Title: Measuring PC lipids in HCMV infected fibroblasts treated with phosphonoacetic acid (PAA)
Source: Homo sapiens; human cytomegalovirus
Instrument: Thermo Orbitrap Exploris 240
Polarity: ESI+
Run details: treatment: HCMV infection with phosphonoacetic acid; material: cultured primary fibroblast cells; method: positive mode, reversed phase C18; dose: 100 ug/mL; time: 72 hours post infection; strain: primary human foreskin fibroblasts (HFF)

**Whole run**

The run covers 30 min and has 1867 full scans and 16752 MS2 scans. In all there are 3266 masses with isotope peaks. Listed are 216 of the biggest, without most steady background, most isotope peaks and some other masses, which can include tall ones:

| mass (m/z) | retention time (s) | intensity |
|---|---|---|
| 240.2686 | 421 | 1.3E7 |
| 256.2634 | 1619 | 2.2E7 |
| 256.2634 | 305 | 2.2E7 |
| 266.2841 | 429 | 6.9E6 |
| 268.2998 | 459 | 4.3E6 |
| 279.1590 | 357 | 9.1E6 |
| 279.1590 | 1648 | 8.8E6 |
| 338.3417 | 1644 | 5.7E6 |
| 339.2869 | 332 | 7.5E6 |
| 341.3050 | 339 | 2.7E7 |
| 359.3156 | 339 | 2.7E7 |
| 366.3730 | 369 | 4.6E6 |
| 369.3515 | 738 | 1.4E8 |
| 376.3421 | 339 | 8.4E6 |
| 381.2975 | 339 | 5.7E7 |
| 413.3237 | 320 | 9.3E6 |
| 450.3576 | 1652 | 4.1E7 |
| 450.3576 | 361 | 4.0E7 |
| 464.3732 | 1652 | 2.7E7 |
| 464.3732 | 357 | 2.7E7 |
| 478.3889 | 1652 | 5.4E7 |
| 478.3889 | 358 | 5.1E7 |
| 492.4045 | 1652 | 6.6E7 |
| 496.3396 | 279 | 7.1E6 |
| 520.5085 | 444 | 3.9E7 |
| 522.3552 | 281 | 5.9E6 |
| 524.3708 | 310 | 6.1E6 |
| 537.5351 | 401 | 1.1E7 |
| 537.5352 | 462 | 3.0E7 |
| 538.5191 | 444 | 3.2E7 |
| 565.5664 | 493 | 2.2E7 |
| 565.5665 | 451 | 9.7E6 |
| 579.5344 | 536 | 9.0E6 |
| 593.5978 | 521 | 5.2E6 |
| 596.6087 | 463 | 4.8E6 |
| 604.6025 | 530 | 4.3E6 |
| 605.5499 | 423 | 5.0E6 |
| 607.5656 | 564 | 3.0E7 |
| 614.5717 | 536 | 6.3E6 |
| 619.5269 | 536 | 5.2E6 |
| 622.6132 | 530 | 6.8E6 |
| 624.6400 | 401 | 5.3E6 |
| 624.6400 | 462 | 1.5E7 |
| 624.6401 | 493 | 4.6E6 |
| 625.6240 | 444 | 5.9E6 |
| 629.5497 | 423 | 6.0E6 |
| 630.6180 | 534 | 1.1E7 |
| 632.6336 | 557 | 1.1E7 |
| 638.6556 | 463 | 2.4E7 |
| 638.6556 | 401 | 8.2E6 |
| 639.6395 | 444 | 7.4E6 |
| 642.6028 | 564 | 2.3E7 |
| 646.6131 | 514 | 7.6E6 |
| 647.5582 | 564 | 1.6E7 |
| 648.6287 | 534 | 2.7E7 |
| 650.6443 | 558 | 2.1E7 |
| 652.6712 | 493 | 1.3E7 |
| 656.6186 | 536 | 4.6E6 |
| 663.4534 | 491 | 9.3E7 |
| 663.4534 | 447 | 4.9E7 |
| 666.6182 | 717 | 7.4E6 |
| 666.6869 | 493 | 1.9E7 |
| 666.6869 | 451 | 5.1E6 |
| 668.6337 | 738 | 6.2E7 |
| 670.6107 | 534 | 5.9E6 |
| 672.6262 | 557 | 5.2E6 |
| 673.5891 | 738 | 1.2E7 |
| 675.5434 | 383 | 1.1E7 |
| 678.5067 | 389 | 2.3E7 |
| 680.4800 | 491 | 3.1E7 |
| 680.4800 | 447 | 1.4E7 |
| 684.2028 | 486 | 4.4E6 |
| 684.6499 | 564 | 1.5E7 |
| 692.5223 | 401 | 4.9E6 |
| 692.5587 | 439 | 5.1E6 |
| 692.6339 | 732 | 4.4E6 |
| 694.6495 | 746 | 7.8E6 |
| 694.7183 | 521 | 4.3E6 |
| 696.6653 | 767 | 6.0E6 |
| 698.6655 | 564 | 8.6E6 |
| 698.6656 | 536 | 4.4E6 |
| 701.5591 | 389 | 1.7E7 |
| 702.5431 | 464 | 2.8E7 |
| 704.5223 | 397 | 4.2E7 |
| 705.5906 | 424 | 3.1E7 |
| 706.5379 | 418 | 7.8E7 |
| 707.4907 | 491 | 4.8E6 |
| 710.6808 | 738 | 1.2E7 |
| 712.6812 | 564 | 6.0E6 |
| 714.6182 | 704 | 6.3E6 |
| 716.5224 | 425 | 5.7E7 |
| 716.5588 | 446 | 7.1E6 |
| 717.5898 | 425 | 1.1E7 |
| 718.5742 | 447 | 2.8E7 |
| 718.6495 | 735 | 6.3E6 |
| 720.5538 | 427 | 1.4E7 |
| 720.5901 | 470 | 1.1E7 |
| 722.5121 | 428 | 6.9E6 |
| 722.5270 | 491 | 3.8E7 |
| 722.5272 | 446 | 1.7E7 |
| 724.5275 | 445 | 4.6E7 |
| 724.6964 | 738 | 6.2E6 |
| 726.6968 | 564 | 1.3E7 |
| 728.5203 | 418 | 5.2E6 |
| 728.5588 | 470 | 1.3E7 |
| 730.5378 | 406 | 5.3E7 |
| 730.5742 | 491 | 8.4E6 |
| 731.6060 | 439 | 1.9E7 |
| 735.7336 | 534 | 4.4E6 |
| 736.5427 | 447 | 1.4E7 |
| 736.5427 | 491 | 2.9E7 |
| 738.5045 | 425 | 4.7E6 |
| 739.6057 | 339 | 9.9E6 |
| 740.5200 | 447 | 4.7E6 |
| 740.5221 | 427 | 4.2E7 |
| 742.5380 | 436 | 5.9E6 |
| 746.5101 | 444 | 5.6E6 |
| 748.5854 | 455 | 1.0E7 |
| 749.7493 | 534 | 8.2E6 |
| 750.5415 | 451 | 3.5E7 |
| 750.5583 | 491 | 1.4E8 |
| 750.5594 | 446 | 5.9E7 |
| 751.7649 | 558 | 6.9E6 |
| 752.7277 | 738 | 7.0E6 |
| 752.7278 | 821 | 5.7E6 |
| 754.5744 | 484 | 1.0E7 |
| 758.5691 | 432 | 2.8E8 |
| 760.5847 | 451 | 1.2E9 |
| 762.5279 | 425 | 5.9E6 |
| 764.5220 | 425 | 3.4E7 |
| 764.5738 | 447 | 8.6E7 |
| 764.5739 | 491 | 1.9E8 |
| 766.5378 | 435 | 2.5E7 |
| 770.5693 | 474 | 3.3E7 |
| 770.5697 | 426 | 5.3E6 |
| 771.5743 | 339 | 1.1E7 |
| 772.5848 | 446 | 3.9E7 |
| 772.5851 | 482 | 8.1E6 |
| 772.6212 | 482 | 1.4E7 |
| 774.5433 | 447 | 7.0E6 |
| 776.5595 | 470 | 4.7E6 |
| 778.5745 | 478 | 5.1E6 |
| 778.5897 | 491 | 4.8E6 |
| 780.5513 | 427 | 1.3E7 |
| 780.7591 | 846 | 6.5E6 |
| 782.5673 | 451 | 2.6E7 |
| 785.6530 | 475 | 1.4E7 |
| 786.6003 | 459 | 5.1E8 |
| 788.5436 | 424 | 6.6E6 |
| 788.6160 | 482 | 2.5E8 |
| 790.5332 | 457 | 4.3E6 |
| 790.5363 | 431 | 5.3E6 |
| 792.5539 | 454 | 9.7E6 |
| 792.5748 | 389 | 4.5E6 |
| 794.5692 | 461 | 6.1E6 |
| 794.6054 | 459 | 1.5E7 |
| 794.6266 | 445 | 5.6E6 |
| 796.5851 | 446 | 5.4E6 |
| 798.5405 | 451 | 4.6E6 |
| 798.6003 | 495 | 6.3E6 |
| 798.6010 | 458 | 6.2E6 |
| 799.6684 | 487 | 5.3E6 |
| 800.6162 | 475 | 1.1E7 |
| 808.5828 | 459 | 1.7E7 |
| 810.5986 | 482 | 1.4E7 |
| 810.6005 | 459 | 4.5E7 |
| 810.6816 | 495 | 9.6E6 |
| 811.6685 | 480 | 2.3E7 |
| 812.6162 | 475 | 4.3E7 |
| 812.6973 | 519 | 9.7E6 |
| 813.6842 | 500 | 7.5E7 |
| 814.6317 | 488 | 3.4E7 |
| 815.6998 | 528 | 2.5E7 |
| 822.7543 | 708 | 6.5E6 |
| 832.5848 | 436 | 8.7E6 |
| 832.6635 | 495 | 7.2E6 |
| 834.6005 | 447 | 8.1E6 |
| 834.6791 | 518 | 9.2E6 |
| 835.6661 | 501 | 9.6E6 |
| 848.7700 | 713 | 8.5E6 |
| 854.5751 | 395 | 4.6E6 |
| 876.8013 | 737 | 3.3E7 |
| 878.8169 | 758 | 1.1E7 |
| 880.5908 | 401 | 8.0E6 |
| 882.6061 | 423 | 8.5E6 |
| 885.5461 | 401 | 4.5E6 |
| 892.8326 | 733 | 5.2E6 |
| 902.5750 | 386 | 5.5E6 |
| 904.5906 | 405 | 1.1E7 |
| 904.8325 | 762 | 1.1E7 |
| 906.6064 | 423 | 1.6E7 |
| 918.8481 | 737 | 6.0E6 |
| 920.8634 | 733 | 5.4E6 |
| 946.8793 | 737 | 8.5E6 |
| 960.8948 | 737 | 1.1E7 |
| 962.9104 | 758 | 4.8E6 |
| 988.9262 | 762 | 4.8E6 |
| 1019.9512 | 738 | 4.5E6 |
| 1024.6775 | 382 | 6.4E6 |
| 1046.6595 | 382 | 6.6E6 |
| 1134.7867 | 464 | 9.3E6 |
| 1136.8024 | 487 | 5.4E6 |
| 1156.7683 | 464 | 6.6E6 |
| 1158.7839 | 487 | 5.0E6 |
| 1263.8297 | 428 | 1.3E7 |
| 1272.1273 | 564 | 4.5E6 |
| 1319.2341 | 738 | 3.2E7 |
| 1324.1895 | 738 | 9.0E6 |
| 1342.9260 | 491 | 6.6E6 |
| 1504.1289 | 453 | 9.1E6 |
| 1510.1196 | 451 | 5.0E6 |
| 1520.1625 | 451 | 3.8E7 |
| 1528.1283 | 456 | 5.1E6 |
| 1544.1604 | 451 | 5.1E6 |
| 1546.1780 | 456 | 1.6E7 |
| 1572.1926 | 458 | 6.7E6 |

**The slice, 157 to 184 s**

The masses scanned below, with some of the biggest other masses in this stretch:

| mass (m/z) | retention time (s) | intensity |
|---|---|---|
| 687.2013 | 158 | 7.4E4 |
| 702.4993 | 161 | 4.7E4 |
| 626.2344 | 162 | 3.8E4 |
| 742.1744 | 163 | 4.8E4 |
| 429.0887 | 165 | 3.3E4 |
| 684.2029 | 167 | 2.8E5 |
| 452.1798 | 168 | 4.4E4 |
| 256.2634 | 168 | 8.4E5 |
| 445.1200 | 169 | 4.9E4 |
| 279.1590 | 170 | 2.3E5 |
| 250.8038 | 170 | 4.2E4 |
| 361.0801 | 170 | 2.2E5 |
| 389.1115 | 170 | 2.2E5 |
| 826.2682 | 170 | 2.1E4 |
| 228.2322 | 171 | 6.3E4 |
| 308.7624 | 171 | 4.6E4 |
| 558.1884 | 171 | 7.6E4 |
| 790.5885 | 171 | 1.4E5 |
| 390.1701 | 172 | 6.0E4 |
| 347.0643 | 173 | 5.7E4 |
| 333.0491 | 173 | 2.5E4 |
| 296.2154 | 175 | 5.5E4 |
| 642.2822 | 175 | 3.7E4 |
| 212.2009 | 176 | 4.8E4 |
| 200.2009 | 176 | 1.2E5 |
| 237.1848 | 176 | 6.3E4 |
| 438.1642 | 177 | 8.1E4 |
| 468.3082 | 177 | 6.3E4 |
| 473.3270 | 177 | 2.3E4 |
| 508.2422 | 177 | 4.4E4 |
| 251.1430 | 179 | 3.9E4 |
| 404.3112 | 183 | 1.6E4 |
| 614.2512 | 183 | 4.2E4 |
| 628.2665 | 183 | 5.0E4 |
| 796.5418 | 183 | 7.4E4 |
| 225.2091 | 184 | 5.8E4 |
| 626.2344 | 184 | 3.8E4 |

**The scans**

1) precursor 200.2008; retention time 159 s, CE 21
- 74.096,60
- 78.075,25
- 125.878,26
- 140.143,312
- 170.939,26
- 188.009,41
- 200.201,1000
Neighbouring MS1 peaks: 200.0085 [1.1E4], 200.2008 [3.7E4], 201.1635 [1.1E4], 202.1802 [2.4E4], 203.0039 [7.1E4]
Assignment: The ion is C12H26NO+.
Peak assignments: 74.096 C4H12N+ (loss of C8H14O); 140.143 C9H18N+ (loss of C3H8O); 200.201 C12H26NO+ (precursor)

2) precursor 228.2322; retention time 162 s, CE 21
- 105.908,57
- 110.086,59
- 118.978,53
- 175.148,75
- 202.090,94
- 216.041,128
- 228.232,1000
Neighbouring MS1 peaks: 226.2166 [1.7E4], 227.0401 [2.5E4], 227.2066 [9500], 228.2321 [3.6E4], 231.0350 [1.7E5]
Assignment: Best ion formula, uncertain: C14H30NO+. A better scan would help confirm this.

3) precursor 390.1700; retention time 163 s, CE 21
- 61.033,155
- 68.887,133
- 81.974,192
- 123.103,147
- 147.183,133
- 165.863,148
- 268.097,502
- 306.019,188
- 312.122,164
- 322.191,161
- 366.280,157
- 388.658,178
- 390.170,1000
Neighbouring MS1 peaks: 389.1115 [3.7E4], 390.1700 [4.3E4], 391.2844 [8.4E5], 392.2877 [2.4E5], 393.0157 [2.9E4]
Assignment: Best ion formula, uncertain: C24H24NO4+. A better scan would help confirm this.

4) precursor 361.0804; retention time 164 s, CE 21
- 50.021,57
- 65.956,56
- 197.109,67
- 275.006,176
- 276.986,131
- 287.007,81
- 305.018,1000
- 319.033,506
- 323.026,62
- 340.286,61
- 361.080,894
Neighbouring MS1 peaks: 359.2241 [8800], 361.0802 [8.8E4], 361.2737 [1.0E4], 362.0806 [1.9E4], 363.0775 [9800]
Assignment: Reads as metal adduct ion.

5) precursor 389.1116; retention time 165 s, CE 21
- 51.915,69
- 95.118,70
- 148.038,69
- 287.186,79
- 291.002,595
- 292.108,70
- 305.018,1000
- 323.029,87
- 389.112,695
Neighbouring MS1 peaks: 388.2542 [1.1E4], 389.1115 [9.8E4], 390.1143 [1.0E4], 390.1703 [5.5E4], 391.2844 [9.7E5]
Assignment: Reads as metal adduct ion.

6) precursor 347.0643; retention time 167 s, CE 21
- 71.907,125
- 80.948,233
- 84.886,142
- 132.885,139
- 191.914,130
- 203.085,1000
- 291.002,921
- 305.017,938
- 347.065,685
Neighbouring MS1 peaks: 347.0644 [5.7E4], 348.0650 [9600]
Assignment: Mass differences fit C3H6 to 305.017, C4H8 to 291.002. Formula candidates: C18H20BrO2+ 0.41. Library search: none.

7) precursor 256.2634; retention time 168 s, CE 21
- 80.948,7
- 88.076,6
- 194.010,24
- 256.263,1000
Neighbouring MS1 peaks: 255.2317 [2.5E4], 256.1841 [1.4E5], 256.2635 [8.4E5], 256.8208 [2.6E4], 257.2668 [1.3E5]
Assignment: The ion is C16H34NO+. A better scan would help confirm this.

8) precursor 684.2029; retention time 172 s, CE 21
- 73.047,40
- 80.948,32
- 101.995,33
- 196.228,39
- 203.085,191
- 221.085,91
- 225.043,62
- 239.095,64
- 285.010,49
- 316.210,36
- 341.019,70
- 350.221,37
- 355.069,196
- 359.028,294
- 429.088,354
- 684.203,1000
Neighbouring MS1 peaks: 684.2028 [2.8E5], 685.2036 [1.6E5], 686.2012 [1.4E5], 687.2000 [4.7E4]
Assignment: Reads as siloxane background ion.

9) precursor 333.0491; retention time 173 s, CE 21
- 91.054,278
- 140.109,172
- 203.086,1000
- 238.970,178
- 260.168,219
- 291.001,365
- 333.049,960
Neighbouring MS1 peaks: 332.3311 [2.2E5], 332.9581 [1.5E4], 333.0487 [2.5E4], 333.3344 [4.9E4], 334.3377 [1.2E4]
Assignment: Mass differences fit C3H6 to 291.001. No formula scored well. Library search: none. The spectrum may be mixed.

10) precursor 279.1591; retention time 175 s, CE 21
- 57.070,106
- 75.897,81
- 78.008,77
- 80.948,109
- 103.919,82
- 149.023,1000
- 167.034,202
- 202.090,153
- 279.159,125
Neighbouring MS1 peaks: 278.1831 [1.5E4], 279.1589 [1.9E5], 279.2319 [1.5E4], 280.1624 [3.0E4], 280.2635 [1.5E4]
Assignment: Tentatively MEHP, CCCCC(CC)COC(=O)c1ccccc1C(=O)O (C16H22O4, [M+H]+). Likely class: Benzene and substituted derivatives.
Peak assignments: 57.070 C4H9+; 149.023 C8H5O3+ (loss of C8H18O); 167.034 C8H7O4+ (loss of C8H16); 279.159 C16H23O4+ (precursor)
Structure candidates for C16H22O4 [M+H]+, most likely first: 64% MEHP, CCCCC(CC)COC(=O)c1ccccc1C(=O)O; 4% Octyl hydrogen phthalate, CCCCCCCCOC(=O)c1ccccc1C(=O)O; 32% none of these

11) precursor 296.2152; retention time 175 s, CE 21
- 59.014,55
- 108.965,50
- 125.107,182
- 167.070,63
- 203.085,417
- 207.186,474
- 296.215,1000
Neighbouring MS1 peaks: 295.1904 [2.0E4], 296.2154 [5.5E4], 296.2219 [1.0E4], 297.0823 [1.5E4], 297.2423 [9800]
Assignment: No formula scored well. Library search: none.

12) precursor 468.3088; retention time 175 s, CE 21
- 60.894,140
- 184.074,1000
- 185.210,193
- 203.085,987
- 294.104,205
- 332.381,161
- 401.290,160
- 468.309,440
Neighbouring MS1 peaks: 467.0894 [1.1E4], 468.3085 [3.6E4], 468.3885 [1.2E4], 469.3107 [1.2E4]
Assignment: Best ion formula, uncertain: C22H47NO7P+.

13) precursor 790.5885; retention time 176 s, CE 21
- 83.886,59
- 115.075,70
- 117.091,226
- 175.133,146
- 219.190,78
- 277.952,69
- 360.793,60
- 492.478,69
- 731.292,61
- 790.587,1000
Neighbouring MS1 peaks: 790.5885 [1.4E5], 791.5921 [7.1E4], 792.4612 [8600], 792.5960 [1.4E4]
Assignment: Likely CC(O)COC(C)COC(C)COC(C)COC(C)COC(C)COC(C)COC(C)COC(C)COC(C)COC(C)COC(C)COC(C)CO (C39H80O14, [M+NH4]+). Likely class: Organooxygen compounds. A better scan would help confirm this.
Peak assignments: 115.075 C6H11O2+; 117.091 C6H13O2+; 175.133 C9H19O3+; 790.587 C39H84NO14+ (precursor)
Structure candidates for C39H80O14 [M+NH4]+, most likely first: 71% CC(O)COC(C)COC(C)COC(C)COC(C)COC(C)COC(C)COC(C)COC(C)COC(C)COC(C)COC(C)COC(C)CO; 29% none of these

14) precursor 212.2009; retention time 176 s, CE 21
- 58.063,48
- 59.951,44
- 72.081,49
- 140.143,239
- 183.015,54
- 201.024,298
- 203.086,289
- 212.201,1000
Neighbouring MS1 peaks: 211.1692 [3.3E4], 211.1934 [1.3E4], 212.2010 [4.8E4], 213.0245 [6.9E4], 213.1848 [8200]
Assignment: Best ion formula, uncertain: C13H26NO+.

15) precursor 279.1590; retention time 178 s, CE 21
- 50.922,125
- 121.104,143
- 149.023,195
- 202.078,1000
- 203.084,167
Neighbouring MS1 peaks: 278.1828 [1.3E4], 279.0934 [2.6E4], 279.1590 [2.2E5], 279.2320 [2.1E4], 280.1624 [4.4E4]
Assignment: The ion is C16H23O4+. A better scan would help confirm this. Much of the strong signal is not assigned to this ion.

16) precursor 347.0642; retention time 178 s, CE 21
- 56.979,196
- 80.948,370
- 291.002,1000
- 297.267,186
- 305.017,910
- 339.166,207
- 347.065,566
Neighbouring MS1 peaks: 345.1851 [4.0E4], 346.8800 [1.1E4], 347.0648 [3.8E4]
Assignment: Mass differences fit C3H6 to 305.017, C4H8 to 291.002. No formula scored well. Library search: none.

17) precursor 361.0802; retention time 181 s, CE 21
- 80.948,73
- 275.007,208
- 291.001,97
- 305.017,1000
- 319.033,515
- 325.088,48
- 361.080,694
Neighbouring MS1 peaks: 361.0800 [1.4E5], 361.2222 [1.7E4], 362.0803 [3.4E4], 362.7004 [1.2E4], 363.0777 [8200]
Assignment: Reads as metal adduct ion.

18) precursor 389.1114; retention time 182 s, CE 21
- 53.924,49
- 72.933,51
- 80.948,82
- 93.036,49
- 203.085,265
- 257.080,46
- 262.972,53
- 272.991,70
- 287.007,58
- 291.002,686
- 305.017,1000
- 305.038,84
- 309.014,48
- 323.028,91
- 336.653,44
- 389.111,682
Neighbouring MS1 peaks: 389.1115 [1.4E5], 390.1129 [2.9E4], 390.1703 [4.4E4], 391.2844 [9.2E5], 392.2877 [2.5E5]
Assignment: Reads as metal adduct ion.

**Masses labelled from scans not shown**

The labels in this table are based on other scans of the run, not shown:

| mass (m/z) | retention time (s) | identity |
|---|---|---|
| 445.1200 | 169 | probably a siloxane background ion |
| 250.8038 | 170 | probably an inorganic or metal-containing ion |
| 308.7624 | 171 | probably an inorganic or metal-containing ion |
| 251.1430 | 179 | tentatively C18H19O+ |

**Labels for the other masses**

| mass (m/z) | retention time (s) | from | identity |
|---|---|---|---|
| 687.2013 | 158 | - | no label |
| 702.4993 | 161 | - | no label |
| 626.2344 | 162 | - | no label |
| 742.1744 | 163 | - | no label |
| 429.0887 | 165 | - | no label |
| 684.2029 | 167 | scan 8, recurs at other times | probably a siloxane background ion (perhaps background, or a peak's tail) |
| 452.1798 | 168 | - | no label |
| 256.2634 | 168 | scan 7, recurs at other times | probably C16H34NO+ (perhaps background, or a peak's tail) |
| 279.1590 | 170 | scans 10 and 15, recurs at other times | tentatively MEHP, C16H22O4 [M+H]+, usually a lab contaminant (perhaps background, or a peak's tail) |
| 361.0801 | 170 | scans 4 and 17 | probably a metal adduct ion |
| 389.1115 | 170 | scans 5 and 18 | probably a metal adduct ion |
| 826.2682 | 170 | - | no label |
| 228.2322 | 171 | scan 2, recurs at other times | tentatively C14H30NO+ (perhaps background, or a peak's tail) |
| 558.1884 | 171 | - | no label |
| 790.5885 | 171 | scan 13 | likely CC(O)COC(C)COC(C)COC(C)COC(C)COC(C)COC(C)COC(C)COC(C)COC(C)COC(C)COC(C)COC(C)CO, C39H80O14 [M+NH4]+, usually a lab contaminant |
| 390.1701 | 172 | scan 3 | tentatively C24H24NO4+ |
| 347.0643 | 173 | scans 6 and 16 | no label |
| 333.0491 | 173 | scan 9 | no label |
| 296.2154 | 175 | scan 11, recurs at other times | no label (perhaps background, or a peak's tail) |
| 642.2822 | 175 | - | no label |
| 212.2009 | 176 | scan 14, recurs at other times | tentatively C13H26NO+ (perhaps background, or a peak's tail) |
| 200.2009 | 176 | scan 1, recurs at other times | C12H26NO+ (perhaps background, or a peak's tail) |
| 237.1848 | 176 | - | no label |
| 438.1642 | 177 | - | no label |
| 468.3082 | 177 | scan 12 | tentatively C22H47NO7P+ |
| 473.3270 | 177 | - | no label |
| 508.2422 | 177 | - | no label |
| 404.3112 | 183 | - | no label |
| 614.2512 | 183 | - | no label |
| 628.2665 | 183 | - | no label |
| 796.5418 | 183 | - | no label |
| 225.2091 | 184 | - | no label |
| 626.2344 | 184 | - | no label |